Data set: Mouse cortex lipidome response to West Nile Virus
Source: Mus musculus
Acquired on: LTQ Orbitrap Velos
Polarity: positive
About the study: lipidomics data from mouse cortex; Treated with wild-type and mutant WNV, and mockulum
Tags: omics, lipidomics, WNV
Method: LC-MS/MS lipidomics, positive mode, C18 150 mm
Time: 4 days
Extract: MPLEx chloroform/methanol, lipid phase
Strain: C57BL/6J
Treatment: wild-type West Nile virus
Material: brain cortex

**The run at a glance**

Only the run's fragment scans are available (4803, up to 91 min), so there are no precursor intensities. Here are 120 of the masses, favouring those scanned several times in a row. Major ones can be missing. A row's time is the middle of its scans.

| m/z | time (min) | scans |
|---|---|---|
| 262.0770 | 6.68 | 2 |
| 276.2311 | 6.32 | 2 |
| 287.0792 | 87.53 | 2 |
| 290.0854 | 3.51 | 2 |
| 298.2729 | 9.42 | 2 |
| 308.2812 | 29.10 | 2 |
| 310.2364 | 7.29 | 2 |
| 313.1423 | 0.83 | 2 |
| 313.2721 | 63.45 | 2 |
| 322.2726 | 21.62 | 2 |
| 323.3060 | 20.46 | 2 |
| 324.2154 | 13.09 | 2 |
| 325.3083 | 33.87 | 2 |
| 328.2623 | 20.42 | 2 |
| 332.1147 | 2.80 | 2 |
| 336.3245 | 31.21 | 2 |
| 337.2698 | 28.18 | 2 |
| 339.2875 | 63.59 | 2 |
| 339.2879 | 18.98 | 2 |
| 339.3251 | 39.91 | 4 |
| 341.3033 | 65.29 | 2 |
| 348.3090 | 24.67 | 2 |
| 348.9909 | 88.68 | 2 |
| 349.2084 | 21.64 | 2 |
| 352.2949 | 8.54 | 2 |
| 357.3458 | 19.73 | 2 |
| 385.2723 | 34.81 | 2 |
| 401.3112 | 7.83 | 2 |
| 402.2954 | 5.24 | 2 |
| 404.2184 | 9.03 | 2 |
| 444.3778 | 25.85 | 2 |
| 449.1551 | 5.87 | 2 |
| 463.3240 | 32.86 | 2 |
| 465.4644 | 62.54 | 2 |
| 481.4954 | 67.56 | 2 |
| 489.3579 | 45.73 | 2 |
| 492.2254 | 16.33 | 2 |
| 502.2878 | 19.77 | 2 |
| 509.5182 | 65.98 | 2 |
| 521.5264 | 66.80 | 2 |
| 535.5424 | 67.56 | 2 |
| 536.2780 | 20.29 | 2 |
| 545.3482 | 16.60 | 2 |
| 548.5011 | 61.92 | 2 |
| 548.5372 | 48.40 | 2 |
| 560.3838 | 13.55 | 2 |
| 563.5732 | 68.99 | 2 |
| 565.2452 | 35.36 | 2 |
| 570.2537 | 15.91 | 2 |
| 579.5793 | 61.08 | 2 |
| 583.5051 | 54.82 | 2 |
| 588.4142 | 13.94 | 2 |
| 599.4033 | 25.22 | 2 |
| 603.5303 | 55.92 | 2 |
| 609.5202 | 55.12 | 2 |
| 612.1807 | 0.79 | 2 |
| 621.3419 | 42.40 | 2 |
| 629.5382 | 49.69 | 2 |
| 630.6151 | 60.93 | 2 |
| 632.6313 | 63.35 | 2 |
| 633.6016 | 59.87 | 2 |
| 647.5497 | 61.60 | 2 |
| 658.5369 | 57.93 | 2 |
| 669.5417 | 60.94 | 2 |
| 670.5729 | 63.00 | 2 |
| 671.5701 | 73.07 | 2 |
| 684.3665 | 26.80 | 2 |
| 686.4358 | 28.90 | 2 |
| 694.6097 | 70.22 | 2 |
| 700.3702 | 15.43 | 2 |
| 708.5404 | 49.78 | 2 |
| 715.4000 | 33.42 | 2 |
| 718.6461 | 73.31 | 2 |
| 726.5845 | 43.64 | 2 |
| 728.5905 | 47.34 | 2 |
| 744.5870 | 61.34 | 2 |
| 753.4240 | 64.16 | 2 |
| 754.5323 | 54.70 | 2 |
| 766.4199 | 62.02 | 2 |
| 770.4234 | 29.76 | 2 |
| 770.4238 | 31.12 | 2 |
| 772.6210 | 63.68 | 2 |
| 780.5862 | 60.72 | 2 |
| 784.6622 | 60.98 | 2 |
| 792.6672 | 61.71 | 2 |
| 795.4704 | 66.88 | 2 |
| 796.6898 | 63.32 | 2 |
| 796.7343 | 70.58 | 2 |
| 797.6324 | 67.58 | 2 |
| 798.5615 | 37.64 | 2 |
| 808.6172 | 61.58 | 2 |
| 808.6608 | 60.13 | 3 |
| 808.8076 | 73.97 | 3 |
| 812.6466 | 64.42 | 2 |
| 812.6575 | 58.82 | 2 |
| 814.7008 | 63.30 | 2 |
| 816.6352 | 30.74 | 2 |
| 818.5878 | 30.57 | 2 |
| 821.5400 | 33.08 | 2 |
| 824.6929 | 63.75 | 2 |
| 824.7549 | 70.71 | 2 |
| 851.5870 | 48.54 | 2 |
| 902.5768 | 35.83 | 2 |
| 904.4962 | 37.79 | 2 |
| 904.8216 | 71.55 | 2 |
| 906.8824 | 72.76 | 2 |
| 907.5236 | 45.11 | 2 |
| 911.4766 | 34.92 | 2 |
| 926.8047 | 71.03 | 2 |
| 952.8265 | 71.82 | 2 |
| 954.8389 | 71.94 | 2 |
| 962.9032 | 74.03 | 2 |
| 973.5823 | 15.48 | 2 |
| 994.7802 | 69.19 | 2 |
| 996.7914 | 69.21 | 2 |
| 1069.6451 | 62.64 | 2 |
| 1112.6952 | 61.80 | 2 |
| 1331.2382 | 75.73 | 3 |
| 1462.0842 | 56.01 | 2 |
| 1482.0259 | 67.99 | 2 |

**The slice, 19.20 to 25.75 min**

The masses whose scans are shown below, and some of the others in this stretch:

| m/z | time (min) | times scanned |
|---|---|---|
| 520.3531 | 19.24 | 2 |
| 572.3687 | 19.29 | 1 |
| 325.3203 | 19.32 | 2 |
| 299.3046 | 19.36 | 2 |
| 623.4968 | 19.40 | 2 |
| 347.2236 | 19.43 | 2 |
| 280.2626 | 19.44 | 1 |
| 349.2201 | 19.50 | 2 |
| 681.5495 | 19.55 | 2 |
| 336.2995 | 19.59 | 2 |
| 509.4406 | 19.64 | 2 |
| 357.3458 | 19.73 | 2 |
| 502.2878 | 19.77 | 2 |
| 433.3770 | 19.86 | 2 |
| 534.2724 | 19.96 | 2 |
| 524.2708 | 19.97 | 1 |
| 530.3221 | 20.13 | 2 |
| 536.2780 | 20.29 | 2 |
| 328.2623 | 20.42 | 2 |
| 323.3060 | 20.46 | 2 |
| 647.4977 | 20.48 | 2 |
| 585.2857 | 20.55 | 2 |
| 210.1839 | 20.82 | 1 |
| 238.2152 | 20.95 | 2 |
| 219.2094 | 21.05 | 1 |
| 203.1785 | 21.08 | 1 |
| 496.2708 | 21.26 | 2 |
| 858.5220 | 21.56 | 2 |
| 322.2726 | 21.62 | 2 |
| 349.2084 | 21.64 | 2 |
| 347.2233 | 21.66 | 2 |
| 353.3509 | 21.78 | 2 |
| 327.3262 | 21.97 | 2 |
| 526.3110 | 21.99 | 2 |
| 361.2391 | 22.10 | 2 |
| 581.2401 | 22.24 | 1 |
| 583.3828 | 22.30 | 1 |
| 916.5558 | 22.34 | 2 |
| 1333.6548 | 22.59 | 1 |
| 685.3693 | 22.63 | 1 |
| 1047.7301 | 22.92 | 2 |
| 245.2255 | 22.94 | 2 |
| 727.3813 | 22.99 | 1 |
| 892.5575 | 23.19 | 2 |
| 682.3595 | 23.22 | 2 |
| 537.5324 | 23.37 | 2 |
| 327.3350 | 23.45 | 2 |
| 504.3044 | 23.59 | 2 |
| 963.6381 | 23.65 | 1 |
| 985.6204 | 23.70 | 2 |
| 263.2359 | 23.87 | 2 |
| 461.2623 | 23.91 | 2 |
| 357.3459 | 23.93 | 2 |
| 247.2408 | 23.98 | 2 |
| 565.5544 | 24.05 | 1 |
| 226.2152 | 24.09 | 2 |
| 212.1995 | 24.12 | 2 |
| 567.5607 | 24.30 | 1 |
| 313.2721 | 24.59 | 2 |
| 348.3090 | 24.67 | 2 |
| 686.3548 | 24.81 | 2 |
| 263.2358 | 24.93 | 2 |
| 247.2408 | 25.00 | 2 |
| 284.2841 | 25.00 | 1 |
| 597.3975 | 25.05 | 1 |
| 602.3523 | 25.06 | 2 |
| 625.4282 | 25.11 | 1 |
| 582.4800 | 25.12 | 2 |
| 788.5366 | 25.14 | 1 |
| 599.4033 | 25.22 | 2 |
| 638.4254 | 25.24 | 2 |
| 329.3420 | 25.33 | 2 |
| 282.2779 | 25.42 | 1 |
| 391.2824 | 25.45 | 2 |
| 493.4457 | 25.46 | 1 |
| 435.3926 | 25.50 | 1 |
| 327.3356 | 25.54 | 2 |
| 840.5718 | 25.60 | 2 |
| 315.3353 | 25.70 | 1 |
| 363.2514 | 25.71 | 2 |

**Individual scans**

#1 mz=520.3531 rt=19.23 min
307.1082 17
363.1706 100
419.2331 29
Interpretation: Tentatively bis(2,4-ditert-butylphenyl) ethyl phosphate, CCOP(=O)(Oc1ccc(C(C)(C)C)cc1C(C)(C)C)Oc1ccc(C(C)(C)C)cc1C(C)(C)C (C30H47O4P, [M+NH4]+). Estimated probability 0.63.
Possible structures for C30H47O4P [M+NH4]+ (probability): bis(2,4-ditert-butylphenyl) ethyl phosphate, CCOP(=O)(Oc1ccc(C(C)(C)C)cc1C(C)(C)C)Oc1ccc(C(C)(C)C)cc1C(C)(C)C, p=63% | none of these, p=37%
Peak formulas, by exact mass: m/z 419.2331 C24H36O4P+ (C6H15N lost) | m/z 363.1706 C20H28O4P+ (C10H23N lost) | m/z 307.1082 C16H20O4P+

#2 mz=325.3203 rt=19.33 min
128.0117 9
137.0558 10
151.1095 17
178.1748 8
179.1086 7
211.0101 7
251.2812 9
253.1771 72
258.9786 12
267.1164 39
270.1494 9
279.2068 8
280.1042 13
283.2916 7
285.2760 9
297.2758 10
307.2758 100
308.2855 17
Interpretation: Best ion formula, uncertain: C20H41N2O+. This scan alone may not settle the call. Much of the strong signal is not assigned to this ion.

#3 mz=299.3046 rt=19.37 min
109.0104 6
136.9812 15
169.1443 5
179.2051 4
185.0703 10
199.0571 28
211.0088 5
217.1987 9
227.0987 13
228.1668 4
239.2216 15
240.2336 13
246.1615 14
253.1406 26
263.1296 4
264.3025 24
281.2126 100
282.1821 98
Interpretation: Best ion formula, uncertain: C18H39N2O+. This scan alone may not settle the call. Much of the strong signal is not assigned to this ion.

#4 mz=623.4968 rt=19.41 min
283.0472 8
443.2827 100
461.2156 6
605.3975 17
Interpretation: Best ion formula, uncertain: C36H67N2O6+. Another ion of the same compound would help confirm this. Much of the strong signal is not assigned to this ion.

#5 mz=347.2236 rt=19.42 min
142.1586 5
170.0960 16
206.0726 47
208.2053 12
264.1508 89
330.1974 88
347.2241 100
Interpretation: Best ion formula, uncertain: C21H32ClN2+. Estimated probability 0.66.
Peak formulas, by exact mass: m/z 347.2241 C21H32ClN2+ (precursor) | m/z 330.1974 C21H29ClN+ (NH3 lost) | m/z 264.1508 C16H23ClN+ (C5H9N lost) | m/z 208.2053 C14H26N+ (C7H6ClN lost) | m/z 206.0726 C12H13ClN+ (C9H19N lost) | m/z 170.0960 C12H12N+ (C9H20ClN lost) | m/z 142.1586 C9H20N+

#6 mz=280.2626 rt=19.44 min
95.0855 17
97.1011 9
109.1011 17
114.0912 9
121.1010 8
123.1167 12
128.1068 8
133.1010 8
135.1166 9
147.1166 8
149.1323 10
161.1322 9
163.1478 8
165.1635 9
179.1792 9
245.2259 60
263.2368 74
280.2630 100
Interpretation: Likely the lipid FA 18:2 amide (C18H33NO, [M+H]+). Estimated probability 0.74.
Peak formulas, by exact mass: m/z 280.2630 C18H34NO+ (precursor) | m/z 263.2368 C18H31O+ (NH3 lost) | m/z 245.2259 C18H29+ (H2O + NH3 lost) | m/z 179.1792 C13H23+ (C5H11NO lost) | m/z 165.1635 C12H21+ (C6H13NO lost) | m/z 163.1478 C12H19+ (C6H15NO lost) | m/z 149.1323 C11H17+ (C7H17NO lost) | m/z 147.1166 C11H15+ | m/z 135.1166 C10H15+ (C8H19NO lost) | m/z 133.1010 C10H13+ | m/z 128.1068 C7H14NO+ (C11H20 lost) | m/z 123.1167 C9H15+ (C9H19NO lost) | m/z 121.1010 C9H13+ (C9H21NO lost) | m/z 114.0912 C6H12NO+ (C12H22 lost) | m/z 109.1011 C8H13+ (C10H21NO lost) | m/z 97.1011 C7H13+ (C11H21NO lost) | m/z 95.0855 C7H11+ (C11H23NO lost)

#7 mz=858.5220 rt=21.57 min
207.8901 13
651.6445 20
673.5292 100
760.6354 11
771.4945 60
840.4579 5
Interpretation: C46H78NNaO10P+; most likely C46H78NO10P as [M+Na]+. No structure assigned. Estimated probability 0.91. Likely class: Glycerophospholipids. This scan alone may not settle the call.

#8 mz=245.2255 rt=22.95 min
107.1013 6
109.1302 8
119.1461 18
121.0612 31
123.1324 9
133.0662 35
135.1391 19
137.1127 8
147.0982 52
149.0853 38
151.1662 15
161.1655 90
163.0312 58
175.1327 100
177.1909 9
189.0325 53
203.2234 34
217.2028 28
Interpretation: Ion formula C18H29+; adduct and structure open. This scan alone may not settle the call. Much of the strong signal is not assigned to this ion.

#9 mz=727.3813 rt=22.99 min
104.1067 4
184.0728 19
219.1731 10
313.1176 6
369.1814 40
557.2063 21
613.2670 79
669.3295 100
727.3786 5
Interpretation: Ranked ion formulas (unconfirmed): C32H59N2O16+ 0.08. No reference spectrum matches.

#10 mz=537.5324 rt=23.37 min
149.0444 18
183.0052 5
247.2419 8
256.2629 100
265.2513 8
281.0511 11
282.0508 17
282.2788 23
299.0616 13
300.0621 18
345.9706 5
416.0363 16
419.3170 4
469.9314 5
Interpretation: Ranked ion formulas (unconfirmed): C34H69N2O2+ 0.12. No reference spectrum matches.

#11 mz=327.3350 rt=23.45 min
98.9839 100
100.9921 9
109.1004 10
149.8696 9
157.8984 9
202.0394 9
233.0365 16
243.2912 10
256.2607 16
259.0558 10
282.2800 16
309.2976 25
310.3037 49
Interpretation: Ion formula C20H43N2O+; adduct and structure open. This scan alone may not settle the call.

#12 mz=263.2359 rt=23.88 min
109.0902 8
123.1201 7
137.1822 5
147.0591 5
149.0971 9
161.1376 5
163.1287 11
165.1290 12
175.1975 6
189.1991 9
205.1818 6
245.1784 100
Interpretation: Ion formula C18H31O+; adduct and structure open. This scan alone may not settle the call. Much of the strong signal is not assigned to this ion.

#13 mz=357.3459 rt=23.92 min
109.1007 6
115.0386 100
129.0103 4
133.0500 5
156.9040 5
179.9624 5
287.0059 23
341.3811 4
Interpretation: Small ions: 115.0386 C5H7O3+, 109.1007 C8H13+. No confident formula. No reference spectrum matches.

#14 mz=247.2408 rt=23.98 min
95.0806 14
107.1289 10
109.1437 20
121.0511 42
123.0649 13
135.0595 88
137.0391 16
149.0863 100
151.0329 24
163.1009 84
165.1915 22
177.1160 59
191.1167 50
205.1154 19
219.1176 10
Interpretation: Ion formula C18H31+; adduct and structure open. This scan alone may not settle the call. Much of the strong signal is not assigned to this ion.

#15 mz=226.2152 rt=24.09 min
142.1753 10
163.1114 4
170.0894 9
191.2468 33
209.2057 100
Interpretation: Ion formula C14H28NO+; adduct and structure open. This scan alone may not settle the call. Much of the strong signal is not assigned to this ion.

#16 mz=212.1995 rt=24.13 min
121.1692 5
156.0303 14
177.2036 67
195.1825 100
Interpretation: Best ion formula, uncertain: C13H26NO+. Much of the strong signal is not assigned to this ion.

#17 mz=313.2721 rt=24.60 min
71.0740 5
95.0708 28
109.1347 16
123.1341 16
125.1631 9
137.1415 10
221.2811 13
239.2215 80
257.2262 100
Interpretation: Best ion formula, uncertain: C19H37O3+.

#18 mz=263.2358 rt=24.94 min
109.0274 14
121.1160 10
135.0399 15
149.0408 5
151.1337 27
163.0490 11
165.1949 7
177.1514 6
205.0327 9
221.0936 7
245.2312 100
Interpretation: Ion formula C18H31O+; adduct and structure open. This scan alone may not settle the call. Much of the strong signal is not assigned to this ion.

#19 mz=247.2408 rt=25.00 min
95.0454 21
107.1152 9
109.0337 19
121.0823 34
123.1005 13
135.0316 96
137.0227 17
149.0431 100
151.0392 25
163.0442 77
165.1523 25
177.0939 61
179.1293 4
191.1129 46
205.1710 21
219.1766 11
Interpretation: Ion formula C18H31+; adduct and structure open. This scan alone may not settle the call. Much of the strong signal is not assigned to this ion.

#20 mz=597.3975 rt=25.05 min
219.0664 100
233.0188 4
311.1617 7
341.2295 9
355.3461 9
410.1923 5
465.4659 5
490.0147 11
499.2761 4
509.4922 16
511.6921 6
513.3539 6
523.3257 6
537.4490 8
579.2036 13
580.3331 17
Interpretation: [M+NH4]+ of C34H49N3O5, probably Cn1c(=O)n(Cc2cc(C(C)(C)C)c(O)c(C(C)(C)C)c2)c(=O)n(Cc2cc(C(C)(C)C)c(O)c(C(C)(C)C)c2)c1=O. Estimated probability 0.73. Likely class: Benzene and substituted derivatives. Another ion of the same compound would help confirm this.
Peak formulas, by exact mass: m/z 523.3257 C30H43N4O4+ (C4H10O lost) | m/z 219.0664 C13H7N4+

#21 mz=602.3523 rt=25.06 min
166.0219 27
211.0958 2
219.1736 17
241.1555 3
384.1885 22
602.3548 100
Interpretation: Appears at about the same time as scan 20, and the two masses fit one molecule, C34H49N3O5, as [M+NH4]+ there and [M+Na]+ here. [M+Na]+ of C34H49N3O5, probably Cn1c(=O)n(Cc2cc(C(C)(C)C)c(O)c(C(C)(C)C)c2)c(=O)n(Cc2cc(C(C)(C)C)c(O)c(C(C)(C)C)c2)c1=O. Estimated probability 0.77. Likely class: Benzene and substituted derivatives.
Possible structures for C34H49N3O5 [M+Na]+ (probability): Cn1c(=O)n(Cc2cc(C(C)(C)C)c(O)c(C(C)(C)C)c2)c(=O)n(Cc2cc(C(C)(C)C)c(O)c(C(C)(C)C)c2)c1=O, p=77% | none of these, p=23%
Peak formulas, by exact mass: m/z 602.3548 C34H49N3NaO5+ (precursor) | m/z 384.1885 C19H27N3NaO4+ | m/z 241.1555 C15H22NaO+ | m/z 219.1736 C15H23O+ (piece *Cc1cc(C(C)(C)C)c(O)c(C(C)(C)C)c1) | m/z 211.0958 C11H15O4+ | m/z 166.0219 C4H5N3NaO3+

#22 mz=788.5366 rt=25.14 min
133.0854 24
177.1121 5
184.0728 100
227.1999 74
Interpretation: A weak lead: PS 36:2, C42H78NO10P, [M+H]+. This scan alone may not settle the call. Estimated probability 0.52.
Peak formulas, by exact mass: m/z 227.1999 C14H27O2+ | m/z 184.0728 C5H15NO4P+

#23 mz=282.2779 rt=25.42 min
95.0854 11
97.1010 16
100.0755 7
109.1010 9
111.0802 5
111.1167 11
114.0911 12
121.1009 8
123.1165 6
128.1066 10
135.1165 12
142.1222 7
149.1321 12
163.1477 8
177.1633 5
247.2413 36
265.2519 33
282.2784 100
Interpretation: A weak lead: FA 18:1 amide, C18H35NO, [M+H]+. Estimated probability 0.50.
Peak formulas, by exact mass: m/z 282.2784 C18H36NO+ (precursor) | m/z 265.2519 C18H33O+ (NH3 lost) | m/z 247.2413 C18H31+ (H2O + NH3 lost) | m/z 149.1321 C11H17+ | m/z 142.1222 C8H16NO+ (C10H20 lost) | m/z 135.1165 C10H15+ | m/z 128.1066 C7H14NO+ (C11H22 lost) | m/z 123.1165 C9H15+ (C9H21NO lost) | m/z 121.1009 C9H13+ | m/z 114.0911 C6H12NO+ (C12H24 lost) | m/z 111.1167 C8H15+ (C10H21NO lost) | m/z 111.0802 C7H11O+ (C11H25N lost) | m/z 109.1010 C8H13+ (C10H23NO lost) | m/z 100.0755 C5H10NO+ (C13H26 lost) | m/z 97.1010 C7H13+ (C11H23NO lost) | m/z 95.0854 C7H11+ (C11H25NO lost)

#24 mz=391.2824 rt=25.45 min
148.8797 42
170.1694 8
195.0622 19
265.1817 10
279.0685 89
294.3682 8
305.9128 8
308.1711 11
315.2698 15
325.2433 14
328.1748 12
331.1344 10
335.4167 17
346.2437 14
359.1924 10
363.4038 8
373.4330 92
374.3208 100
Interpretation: Best ion formula, uncertain: C24H39O4+. This scan alone may not settle the call.

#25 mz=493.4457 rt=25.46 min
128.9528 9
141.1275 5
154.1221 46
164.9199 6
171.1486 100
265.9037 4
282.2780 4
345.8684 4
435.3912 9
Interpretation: Small ions: 141.1275 C9H17O+. Ranked ion formulas (unconfirmed): C29H57N4O2+ 0.33. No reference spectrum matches.

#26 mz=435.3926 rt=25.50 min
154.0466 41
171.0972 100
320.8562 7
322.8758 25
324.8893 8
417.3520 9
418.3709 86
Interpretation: Best ion formula, uncertain: C27H51N2O2+. This scan alone may not settle the call. Much of the strong signal is not assigned to this ion.

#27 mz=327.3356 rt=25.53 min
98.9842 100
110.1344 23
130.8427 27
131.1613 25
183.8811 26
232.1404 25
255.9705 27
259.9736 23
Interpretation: Ion formula C20H43N2O+; adduct and structure open. This scan alone may not settle the call.

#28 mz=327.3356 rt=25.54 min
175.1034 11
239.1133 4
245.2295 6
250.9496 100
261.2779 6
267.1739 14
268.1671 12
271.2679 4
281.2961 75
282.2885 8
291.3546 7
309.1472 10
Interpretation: Ion formula C20H43N2O+; adduct and structure open. This scan alone may not settle the call. Much of the strong signal is not assigned to this ion.

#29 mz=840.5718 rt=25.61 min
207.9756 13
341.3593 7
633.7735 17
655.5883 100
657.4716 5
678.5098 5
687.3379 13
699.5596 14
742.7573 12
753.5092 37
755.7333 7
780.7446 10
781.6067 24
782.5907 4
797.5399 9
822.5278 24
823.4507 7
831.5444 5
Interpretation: Best ion formula, uncertain: C46H83NO10P+. Estimated probability 0.56. Likely class: Glycerophospholipids.
Peak formulas, by exact mass: m/z 753.5092 C45H72NO6P+• | m/z 678.5098 C43H68NO5+ | m/z 207.9756 C5H5O7P+•

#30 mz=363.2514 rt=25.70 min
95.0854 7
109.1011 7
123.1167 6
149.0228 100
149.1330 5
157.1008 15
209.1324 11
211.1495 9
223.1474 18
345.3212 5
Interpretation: C22H35O4+; most likely C22H34O4 as [M+H]+. No structure assigned. This scan alone may not settle the call. Estimated probability 0.71.
Peak formulas, by exact mass: m/z 157.1008 C12H13+ | m/z 149.1330 C11H17+ | m/z 149.0228 C8H5O3+ | m/z 123.1167 C9H15+ | m/z 109.1011 C8H13+ | m/z 95.0854 C7H11+

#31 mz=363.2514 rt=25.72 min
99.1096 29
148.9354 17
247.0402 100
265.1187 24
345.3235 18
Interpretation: Best ion formula, uncertain: C22H35O4+. This scan alone may not settle the call. Much of the strong signal is not assigned to this ion.

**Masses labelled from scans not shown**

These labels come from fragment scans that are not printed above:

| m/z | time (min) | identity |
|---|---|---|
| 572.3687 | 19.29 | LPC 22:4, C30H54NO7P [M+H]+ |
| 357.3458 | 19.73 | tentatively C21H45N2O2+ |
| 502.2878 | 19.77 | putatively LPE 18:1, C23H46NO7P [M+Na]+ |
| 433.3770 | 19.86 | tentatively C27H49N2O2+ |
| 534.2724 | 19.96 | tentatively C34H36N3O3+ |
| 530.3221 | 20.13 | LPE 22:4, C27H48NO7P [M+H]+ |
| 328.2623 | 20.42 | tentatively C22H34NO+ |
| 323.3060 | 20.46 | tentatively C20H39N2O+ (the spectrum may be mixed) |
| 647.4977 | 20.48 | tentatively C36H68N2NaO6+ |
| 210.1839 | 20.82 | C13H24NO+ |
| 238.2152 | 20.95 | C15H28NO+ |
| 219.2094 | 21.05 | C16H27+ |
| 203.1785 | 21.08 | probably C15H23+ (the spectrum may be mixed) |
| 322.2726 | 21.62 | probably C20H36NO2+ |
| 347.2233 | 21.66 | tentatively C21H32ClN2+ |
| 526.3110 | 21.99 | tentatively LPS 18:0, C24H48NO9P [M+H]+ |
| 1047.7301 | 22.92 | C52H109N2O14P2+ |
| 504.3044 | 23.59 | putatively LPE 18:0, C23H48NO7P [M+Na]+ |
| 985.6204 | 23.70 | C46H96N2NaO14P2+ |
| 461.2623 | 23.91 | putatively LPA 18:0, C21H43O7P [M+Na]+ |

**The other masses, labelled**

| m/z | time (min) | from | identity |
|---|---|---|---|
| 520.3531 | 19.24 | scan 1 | tentatively bis(2,4-ditert-butylphenyl) ethyl phosphate, C30H47O4P [M+NH4]+, usually a lab contaminant |
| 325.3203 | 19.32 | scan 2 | tentatively C20H41N2O+ (the spectrum may be mixed) |
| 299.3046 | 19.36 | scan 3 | tentatively C18H39N2O+ (the spectrum may be mixed) |
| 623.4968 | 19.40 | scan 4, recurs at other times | tentatively C36H67N2O6+ (the spectrum may be mixed) (perhaps background, or a peak's tail) |
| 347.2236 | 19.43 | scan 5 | tentatively C21H32ClN2+ |
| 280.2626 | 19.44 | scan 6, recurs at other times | likely FA 18:2 amide, C18H33NO [M+H]+ (perhaps background, or a peak's tail) |
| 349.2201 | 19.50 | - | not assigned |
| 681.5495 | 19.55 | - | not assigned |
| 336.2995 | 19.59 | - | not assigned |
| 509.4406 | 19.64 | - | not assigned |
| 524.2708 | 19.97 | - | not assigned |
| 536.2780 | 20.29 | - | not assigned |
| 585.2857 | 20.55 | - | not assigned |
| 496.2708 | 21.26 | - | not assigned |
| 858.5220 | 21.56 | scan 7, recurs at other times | probably C46H78NO10P [M+Na]+ (perhaps background, or a peak's tail) |
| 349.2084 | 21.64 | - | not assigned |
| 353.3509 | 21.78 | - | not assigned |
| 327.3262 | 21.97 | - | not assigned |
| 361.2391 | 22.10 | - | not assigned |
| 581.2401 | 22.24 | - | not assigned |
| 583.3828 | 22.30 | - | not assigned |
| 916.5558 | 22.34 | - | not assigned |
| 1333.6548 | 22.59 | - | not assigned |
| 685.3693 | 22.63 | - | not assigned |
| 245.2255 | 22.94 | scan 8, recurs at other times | probably C18H29+ (the spectrum may be mixed) (perhaps background, or a peak's tail) |
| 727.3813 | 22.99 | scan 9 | not assigned |
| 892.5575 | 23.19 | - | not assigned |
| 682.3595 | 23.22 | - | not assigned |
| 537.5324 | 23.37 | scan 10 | not assigned |
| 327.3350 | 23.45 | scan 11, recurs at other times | probably C20H43N2O+ (perhaps background, or a peak's tail) |
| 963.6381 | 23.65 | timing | probably [2M+H]+ of the molecule that gives 504.3044 (putatively LPE 18:0) |
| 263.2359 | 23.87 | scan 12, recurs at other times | probably C18H31O+ (the spectrum may be mixed) (perhaps background, or a peak's tail) |
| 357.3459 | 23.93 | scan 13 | not assigned |
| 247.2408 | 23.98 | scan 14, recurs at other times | probably C18H31+ (the spectrum may be mixed) (perhaps background, or a peak's tail) |
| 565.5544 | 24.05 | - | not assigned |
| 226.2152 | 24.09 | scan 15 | probably C14H28NO+ (the spectrum may be mixed) |
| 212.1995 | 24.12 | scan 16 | tentatively C13H26NO+ (the spectrum may be mixed) |
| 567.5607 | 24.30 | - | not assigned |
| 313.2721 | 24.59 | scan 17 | tentatively C19H37O3+ |
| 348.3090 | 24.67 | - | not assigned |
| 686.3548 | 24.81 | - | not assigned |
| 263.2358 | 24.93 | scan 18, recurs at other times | probably C18H31O+ (the spectrum may be mixed) (perhaps background, or a peak's tail) |
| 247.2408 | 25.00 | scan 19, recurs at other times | probably C18H31+ (the spectrum may be mixed) (perhaps background, or a peak's tail) |
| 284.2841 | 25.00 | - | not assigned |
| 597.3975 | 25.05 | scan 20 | likely Cn1c(=O)n(Cc2cc(C(C)(C)C)c(O)c(C(C)(C)C)c2)c(=O)n(Cc2cc(C(C)(C)C)c(O)c(C(C)(C)C)c2)c1=O, C34H49N3O5 [M+NH4]+, usually a lab contaminant |
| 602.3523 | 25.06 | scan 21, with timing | probably [M+Na]+ of the molecule that gives 597.3975 (C34H49N3O5), usually a lab contaminant |
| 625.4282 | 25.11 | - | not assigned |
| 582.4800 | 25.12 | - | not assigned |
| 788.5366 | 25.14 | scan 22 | tentatively PS 36:2, C42H78NO10P [M+H]+ |
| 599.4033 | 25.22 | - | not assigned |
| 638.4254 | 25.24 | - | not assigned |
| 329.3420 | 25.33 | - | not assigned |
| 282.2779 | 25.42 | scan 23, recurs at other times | tentatively FA 18:1 amide, C18H35NO [M+H]+, usually a lab contaminant (perhaps background, or a peak's tail) |
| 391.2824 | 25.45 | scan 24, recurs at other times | tentatively C24H39O4+ (perhaps background, or a peak's tail) |
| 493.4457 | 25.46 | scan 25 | not assigned |
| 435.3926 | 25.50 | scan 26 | tentatively C27H51N2O2+ (the spectrum may be mixed) |
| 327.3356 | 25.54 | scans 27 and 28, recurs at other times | probably C20H43N2O+ (perhaps background, or a peak's tail) |
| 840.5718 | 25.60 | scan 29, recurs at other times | tentatively C46H83NO10P+ (perhaps background, or a peak's tail) |
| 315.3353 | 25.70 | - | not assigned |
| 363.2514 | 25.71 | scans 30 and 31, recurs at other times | probably C22H34O4 [M+H]+ (perhaps background, or a peak's tail) |

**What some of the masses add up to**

- At 23.59 min, 2 masses probably come from one molecule, putatively LPE 18:0 (C23H48NO7P): 504.3044 [M+Na]+ and 963.6381 [2M+H]+.
- At 25.05 min, 2 masses probably come from one molecule, likely Cn1c(=O)n(Cc2cc(C(C)(C)C)c(O)c(C(C)(C)C)c2)c(=O)n(Cc2cc(C(C)(C)C)c(O)c(C(C)(C)C)c2)c1=O (C34H49N3O5), usually a lab contaminant: 597.3975 [M+NH4]+ and 602.3523 [M+Na]+.